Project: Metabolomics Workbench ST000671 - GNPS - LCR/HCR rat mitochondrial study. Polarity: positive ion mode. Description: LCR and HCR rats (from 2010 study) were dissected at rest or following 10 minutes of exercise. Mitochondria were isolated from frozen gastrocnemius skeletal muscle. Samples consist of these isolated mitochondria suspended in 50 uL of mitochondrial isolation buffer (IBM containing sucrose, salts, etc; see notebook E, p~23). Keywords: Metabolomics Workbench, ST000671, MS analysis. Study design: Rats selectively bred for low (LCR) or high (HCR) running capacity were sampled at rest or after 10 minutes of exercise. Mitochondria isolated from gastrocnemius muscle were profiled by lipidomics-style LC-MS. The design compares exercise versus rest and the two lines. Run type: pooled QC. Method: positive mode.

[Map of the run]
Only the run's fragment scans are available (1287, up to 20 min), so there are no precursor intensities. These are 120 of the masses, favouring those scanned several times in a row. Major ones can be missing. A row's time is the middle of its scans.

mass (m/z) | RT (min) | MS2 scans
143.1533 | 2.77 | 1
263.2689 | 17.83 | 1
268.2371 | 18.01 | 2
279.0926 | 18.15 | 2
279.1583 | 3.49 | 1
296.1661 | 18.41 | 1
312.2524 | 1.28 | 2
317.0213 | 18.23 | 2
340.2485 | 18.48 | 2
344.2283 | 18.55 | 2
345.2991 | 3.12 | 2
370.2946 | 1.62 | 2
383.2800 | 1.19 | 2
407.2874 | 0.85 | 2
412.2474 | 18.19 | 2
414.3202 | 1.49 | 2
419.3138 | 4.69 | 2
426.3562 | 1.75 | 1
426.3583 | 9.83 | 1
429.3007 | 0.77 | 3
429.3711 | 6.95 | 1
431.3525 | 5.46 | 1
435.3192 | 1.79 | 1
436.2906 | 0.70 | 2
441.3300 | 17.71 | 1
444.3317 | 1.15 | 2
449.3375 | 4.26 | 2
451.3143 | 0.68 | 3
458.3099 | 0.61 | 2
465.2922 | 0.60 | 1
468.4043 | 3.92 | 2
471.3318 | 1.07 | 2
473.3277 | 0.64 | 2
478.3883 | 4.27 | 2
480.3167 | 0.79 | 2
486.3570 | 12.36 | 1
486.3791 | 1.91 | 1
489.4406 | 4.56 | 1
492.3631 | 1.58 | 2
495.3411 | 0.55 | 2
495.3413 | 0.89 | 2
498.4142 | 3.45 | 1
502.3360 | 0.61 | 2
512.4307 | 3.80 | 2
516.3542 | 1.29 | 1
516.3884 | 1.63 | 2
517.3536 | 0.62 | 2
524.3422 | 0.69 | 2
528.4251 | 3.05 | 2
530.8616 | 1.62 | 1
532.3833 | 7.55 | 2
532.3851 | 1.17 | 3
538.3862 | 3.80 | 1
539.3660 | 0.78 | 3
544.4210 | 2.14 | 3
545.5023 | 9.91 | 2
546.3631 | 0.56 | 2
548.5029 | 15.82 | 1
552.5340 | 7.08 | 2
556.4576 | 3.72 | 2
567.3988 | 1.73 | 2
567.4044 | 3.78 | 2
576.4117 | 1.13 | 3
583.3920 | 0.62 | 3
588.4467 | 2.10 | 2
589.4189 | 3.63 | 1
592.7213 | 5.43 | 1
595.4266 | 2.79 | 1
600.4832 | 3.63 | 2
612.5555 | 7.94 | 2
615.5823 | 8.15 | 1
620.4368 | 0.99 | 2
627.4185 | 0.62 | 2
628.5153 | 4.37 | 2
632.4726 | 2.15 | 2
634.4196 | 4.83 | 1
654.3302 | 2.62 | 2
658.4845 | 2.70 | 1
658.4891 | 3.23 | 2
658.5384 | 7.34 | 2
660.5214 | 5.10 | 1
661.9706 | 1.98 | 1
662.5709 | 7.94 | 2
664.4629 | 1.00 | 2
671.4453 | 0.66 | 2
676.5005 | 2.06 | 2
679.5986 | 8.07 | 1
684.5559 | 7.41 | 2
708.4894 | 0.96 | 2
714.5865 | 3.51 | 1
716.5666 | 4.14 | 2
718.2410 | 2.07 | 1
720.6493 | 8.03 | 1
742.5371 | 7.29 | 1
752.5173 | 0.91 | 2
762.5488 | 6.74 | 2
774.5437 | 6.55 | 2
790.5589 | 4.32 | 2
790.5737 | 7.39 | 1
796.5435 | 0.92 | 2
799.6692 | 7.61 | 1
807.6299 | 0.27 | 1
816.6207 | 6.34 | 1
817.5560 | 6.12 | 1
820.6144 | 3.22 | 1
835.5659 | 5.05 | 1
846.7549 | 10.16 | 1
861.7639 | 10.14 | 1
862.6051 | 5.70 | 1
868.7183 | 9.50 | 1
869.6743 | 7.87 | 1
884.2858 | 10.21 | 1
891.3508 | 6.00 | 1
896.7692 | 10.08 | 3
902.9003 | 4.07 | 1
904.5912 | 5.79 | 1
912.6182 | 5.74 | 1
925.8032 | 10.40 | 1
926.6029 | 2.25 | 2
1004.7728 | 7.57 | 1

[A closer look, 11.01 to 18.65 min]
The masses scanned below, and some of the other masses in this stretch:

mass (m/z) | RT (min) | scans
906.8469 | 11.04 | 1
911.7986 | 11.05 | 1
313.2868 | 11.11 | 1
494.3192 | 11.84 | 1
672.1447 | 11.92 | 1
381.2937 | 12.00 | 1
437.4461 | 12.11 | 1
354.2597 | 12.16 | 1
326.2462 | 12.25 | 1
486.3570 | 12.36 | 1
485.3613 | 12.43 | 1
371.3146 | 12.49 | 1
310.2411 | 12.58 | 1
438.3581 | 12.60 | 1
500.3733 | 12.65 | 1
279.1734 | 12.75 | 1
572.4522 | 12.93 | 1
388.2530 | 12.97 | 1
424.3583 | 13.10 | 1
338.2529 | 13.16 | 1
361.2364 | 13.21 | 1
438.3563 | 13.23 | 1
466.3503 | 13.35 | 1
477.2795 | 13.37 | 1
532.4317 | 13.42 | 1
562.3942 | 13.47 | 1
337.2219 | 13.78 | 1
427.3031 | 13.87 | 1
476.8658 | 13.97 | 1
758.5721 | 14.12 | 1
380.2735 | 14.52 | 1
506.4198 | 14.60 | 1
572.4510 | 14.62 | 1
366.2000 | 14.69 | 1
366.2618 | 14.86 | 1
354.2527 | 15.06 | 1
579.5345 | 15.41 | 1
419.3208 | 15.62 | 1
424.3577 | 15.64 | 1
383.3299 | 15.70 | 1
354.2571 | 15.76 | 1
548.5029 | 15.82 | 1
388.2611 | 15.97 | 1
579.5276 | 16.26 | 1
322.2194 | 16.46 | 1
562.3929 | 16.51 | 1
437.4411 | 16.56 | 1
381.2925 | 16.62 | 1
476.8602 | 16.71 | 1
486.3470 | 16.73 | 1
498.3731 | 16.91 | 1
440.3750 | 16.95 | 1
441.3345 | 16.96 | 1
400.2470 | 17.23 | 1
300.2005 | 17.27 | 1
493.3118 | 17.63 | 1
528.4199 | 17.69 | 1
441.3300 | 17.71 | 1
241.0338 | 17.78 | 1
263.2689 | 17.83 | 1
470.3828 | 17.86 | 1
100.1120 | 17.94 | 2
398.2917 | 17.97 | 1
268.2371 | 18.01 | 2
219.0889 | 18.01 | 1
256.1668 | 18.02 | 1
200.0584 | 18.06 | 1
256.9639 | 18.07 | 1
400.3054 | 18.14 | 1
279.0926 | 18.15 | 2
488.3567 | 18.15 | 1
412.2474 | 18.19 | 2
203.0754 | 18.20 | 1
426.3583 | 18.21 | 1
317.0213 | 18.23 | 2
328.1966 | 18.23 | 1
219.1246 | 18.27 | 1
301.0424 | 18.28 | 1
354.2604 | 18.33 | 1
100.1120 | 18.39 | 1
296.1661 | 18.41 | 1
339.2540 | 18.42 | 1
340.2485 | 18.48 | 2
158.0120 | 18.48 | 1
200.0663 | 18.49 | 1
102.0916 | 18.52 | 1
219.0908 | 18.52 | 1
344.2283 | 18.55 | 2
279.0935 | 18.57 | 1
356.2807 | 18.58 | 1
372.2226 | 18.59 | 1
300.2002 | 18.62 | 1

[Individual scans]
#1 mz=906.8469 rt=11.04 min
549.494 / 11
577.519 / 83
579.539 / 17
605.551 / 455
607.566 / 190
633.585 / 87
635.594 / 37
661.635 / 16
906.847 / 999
Level 3: TG 54:1 | C57H108O6 | [M+NH4]+.

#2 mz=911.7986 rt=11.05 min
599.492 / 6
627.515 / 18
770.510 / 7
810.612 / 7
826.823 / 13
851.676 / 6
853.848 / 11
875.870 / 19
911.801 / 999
Appears at about the same time as scan 1, and together they fit one molecule, C57H108O6, as [M+NH4]+ there and [M+Na]+ here. That would make the ion C57H108NaO6+.

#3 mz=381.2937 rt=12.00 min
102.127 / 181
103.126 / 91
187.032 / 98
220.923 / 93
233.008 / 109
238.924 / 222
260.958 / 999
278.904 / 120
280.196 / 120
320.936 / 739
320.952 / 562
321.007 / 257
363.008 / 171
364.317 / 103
Low-mass fragments fit 102.127 C6H16N+.

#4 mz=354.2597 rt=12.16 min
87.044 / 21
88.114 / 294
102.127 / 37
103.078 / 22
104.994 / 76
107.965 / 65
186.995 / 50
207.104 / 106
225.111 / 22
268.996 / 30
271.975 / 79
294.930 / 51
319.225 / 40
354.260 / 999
Losses from the precursor: H2O + NH3 to 319.225. Low-mass fragments fit 102.127 C6H16N+, 87.044 C4H7O2+.

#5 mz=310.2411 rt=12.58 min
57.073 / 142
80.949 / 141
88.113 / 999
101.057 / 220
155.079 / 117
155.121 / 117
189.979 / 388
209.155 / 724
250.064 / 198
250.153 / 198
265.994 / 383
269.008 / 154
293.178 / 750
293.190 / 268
Low-mass fragments fit 88.113 C5H14N+.

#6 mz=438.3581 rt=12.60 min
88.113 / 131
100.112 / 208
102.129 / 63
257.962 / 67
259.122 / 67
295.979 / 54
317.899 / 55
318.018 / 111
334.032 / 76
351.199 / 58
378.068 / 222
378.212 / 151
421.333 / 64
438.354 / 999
Losses from the precursor: NH3 to 421.333. Low-mass fragments fit 100.112 C6H14N+, 88.113 C5H14N+.

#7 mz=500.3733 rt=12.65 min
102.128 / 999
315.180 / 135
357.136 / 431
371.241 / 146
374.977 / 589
Best ion formula, uncertain: C31H50NO4+.

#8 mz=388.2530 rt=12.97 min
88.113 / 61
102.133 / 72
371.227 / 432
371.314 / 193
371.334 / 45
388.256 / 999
Losses from the precursor: NH3 to 371.227. Low-mass fragments fit 88.113 C5H14N+.

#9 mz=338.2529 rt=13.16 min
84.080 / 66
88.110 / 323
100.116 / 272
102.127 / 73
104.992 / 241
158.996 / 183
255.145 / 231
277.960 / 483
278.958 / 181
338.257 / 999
Low-mass fragments fit 102.127 C6H16N+, 84.080 C5H10N+.

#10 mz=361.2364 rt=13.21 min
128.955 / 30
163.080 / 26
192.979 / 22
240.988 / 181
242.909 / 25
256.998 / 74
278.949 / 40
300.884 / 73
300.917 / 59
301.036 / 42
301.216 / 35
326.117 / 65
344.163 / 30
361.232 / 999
Losses from the precursor: C2H4O2 to 301.216.

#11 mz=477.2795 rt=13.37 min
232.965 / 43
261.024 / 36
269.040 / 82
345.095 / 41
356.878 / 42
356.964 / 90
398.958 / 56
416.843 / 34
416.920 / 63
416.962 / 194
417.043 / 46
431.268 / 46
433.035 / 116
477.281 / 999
Unassigned.

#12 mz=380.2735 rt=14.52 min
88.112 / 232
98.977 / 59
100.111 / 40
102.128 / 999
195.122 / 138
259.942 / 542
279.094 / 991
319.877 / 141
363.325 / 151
Low-mass fragments fit 102.128 C6H16N+, 88.112 C5H14N+.

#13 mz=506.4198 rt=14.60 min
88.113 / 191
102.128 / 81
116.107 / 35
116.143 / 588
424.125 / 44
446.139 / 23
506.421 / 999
Low-mass fragments fit 116.143 C7H18N+, 102.128 C6H16N+, 88.113 C5H14N+. Tentative formulas, best first: C31H56NO4+, score 0.81. The first would be C31H55NO4 as [M+H]+.

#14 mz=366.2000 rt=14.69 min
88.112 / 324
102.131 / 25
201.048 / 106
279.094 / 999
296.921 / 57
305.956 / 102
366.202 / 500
Low-mass fragments fit 88.112 C5H14N+. Tentative formulas, best first: C22H28N3S+, score 0.71.

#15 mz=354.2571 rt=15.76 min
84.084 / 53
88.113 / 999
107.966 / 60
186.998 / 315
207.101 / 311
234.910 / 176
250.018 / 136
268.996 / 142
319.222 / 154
Losses from the precursor: H2O + NH3 to 319.222. Low-mass fragments fit 88.113 C5H14N+.

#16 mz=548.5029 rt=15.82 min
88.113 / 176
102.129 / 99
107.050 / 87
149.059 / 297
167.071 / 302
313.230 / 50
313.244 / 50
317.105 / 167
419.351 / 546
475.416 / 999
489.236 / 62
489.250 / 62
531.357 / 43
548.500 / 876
[M+NH4]+ of C35H62O3; a weak lead is Irganox 1076, CCCCCCCCCCCCCCCCCCOC(=O)CCc1cc(C(C)(C)C)c(O)c(C(C)(C)C)c1 or something close to it. (p = 0.67)

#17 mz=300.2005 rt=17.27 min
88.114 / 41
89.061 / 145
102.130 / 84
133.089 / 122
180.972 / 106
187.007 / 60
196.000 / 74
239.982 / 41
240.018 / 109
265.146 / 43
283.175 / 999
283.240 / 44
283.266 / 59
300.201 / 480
Losses from the precursor: NH3 to 283.175. Low-mass fragments fit 89.061 C4H9O2+.

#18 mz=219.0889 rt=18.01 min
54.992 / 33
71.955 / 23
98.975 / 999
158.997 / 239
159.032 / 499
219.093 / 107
Likely metal adduct ion. (p = 0.71)

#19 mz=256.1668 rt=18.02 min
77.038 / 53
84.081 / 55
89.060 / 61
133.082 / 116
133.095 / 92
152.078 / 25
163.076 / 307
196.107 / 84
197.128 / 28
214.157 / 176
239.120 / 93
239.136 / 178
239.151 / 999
Losses from the precursor: C2H2O to 214.157. Low-mass fragments fit 89.060 C4H9O2+, 84.081 C5H10N+, 77.038 C6H5+.

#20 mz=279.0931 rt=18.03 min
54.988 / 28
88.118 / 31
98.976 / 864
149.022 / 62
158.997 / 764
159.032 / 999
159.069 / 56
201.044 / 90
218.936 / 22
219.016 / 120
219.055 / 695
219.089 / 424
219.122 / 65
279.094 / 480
Likely metal adduct ion. (p = 0.62)

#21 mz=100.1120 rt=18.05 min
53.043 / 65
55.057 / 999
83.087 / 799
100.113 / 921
Ion formula C6H14N+; adduct and structure open. A better scan would help confirm this.

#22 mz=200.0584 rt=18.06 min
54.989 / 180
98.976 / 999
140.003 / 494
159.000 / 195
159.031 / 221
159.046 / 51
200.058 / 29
Probably not a sample metabolite as such: calcium adduct ion, CaC7H14NO3+. (p = 0.58)

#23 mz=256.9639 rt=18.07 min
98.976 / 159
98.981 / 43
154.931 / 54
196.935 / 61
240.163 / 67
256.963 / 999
Likely inorganic or metal-containing ion. (p = 0.65)

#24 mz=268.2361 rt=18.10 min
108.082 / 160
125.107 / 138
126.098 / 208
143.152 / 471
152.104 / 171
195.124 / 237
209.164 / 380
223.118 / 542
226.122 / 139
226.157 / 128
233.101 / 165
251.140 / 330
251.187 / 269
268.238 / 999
Low-mass fragments fit 125.107 C7H13N2+.

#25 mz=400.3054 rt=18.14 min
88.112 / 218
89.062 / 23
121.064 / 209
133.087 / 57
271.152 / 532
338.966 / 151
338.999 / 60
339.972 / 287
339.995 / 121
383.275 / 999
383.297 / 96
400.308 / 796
Best ion formula, uncertain: C22H42NO5+. A better scan would help confirm this.

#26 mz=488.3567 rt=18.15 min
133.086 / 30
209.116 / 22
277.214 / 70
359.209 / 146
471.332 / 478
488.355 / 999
Losses from the precursor: NH3 to 471.332. [M+NH4]+ of C26H46O7; a weak lead is CC(C)(C)CC(C)(C)c1ccc(OCCOCCOCCOCCOCCOCCO)cc1 or something close to it. (p = 0.53).
Chance of each structure for C26H46O7 [M+NH4]+:
  CC(C)(C)CC(C)(C)c1ccc(OCCOCCOCCOCCOCCOCCO)cc1, p=45%
  none of these, p=55%

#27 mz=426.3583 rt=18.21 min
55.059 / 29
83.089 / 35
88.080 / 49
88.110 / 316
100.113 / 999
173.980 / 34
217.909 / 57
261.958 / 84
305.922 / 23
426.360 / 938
Best ion formula, uncertain: C25H48NO4+. A better scan would help confirm this. (p = 0.75)

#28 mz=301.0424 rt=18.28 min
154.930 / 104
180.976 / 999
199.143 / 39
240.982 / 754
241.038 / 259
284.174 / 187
Likely inorganic or metal-containing ion. (p = 0.80)

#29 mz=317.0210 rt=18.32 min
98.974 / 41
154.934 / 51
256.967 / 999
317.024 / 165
Likely inorganic or metal-containing ion. (p = 0.80)

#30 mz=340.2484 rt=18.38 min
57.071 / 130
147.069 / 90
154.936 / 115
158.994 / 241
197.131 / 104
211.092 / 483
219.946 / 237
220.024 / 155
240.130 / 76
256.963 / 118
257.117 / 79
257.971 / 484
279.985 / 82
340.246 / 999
Best ion formula, uncertain: C19H34NO4+.

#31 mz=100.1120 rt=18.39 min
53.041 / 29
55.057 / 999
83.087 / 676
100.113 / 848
Losses from the precursor: NH3 to 83.087. Ion formula C6H14N+; adduct and structure open. A better scan would help confirm this.

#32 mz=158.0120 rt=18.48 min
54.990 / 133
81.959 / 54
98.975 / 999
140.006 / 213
Likely inorganic or metal-containing ion. (p = 0.80)

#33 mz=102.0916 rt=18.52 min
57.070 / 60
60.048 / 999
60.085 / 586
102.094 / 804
Best ion formula, uncertain: C5H12NO+.

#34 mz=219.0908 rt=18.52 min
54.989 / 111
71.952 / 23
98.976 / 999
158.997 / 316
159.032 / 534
Likely metal adduct ion. (p = 0.71)

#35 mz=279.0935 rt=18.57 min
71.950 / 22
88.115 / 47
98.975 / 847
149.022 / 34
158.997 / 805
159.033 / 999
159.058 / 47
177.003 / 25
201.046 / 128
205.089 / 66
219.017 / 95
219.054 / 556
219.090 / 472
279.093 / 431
Likely metal adduct ion. (p = 0.62)

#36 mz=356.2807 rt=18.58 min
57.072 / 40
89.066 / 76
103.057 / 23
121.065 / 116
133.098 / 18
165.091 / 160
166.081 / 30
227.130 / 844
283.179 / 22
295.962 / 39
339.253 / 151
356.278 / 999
Losses from the precursor: NH3 to 339.253. Best ion formula, uncertain: C20H38NO4+. A better scan would help confirm this.

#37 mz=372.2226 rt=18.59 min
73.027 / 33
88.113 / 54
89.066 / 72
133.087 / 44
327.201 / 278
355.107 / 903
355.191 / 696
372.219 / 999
Losses from the precursor: CH3NO to 327.201. Low-mass fragments fit 88.113 C5H14N+.

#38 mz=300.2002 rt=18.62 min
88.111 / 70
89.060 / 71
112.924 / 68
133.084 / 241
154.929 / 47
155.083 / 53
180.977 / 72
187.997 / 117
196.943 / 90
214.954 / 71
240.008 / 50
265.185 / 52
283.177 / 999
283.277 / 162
Low-mass fragments fit 89.060 C4H9O2+, 88.111 C5H14N+.

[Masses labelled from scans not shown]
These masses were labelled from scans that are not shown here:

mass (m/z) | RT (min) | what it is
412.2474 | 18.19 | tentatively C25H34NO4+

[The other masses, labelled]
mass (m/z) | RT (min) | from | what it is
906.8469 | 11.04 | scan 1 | TG 54:1, C57H108O6 [M+NH4]+
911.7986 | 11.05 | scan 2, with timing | probably [M+Na]+ of the molecule that gives 906.8469 (TG 54:1)
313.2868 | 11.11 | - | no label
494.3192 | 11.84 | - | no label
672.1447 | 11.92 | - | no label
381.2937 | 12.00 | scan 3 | no label
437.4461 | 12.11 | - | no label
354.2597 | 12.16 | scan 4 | no label
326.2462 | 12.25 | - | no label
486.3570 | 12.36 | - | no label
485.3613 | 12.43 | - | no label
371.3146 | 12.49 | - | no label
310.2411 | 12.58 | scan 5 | no label
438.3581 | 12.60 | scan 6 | no label
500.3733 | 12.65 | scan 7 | tentatively C31H50NO4+
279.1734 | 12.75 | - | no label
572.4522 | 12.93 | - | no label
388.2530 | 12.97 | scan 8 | no label
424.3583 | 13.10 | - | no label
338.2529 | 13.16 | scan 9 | no label
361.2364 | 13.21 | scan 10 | no label
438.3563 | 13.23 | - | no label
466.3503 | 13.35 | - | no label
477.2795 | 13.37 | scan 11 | no label
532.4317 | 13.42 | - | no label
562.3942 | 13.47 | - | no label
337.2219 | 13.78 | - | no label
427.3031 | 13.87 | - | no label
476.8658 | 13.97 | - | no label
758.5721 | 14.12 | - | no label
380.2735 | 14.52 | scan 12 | no label
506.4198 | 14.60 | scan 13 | no label
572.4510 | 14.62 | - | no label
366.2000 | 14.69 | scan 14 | no label
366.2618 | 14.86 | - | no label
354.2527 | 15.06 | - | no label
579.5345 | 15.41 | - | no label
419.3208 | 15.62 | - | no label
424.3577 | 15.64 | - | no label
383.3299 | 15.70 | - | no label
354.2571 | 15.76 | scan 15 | no label
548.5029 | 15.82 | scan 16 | tentatively Irganox 1076 or an isomer, C35H62O3 [M+NH4]+, usually a lab contaminant
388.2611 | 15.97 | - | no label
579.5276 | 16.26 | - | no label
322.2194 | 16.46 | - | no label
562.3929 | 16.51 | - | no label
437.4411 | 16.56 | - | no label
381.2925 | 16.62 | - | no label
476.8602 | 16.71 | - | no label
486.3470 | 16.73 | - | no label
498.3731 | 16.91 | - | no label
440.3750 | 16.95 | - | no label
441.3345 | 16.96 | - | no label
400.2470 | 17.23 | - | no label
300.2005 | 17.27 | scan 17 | no label
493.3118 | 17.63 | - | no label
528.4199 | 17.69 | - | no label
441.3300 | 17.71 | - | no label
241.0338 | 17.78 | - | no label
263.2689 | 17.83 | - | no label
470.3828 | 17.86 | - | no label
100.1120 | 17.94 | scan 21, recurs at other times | probably C6H14N+ (perhaps background, or a peak's tail)
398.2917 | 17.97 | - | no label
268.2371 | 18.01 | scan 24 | no label
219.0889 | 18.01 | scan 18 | probably a metal adduct ion
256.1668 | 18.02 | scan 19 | no label
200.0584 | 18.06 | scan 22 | probably a calcium adduct ion
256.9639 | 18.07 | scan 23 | probably an inorganic or metal-containing ion
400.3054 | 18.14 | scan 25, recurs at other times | tentatively C22H42NO5+ (perhaps background, or a peak's tail)
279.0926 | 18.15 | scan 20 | probably a metal adduct ion
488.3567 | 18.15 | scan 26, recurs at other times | tentatively CC(C)(C)CC(C)(C)c1ccc(OCCOCCOCCOCCOCCOCCO)cc1 or an isomer, C26H46O7 [M+NH4]+, usually a lab contaminant (perhaps background, or a peak's tail)
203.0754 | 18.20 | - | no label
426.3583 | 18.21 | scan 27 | tentatively C25H48NO4+
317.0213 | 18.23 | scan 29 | probably an inorganic or metal-containing ion
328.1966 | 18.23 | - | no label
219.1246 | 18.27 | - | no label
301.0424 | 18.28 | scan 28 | probably an inorganic or metal-containing ion
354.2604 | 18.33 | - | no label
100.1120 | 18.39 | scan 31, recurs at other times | probably C6H14N+ (perhaps background, or a peak's tail)
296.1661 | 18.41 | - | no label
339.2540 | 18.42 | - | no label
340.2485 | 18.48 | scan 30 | tentatively C19H34NO4+
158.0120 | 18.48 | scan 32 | probably an inorganic or metal-containing ion
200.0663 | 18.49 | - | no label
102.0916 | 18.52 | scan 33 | tentatively C5H12NO+
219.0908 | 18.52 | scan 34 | probably a metal adduct ion
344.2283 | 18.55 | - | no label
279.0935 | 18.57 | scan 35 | probably a metal adduct ion
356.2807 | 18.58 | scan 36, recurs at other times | tentatively C20H38NO4+ (perhaps background, or a peak's tail)
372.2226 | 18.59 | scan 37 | no label
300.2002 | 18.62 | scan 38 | no label

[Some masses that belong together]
- At 11.04 min, 2 masses probably come from one molecule, TG 54:1 (C57H108O6): 906.8469 [M+NH4]+ and 911.7986 [M+Na]+.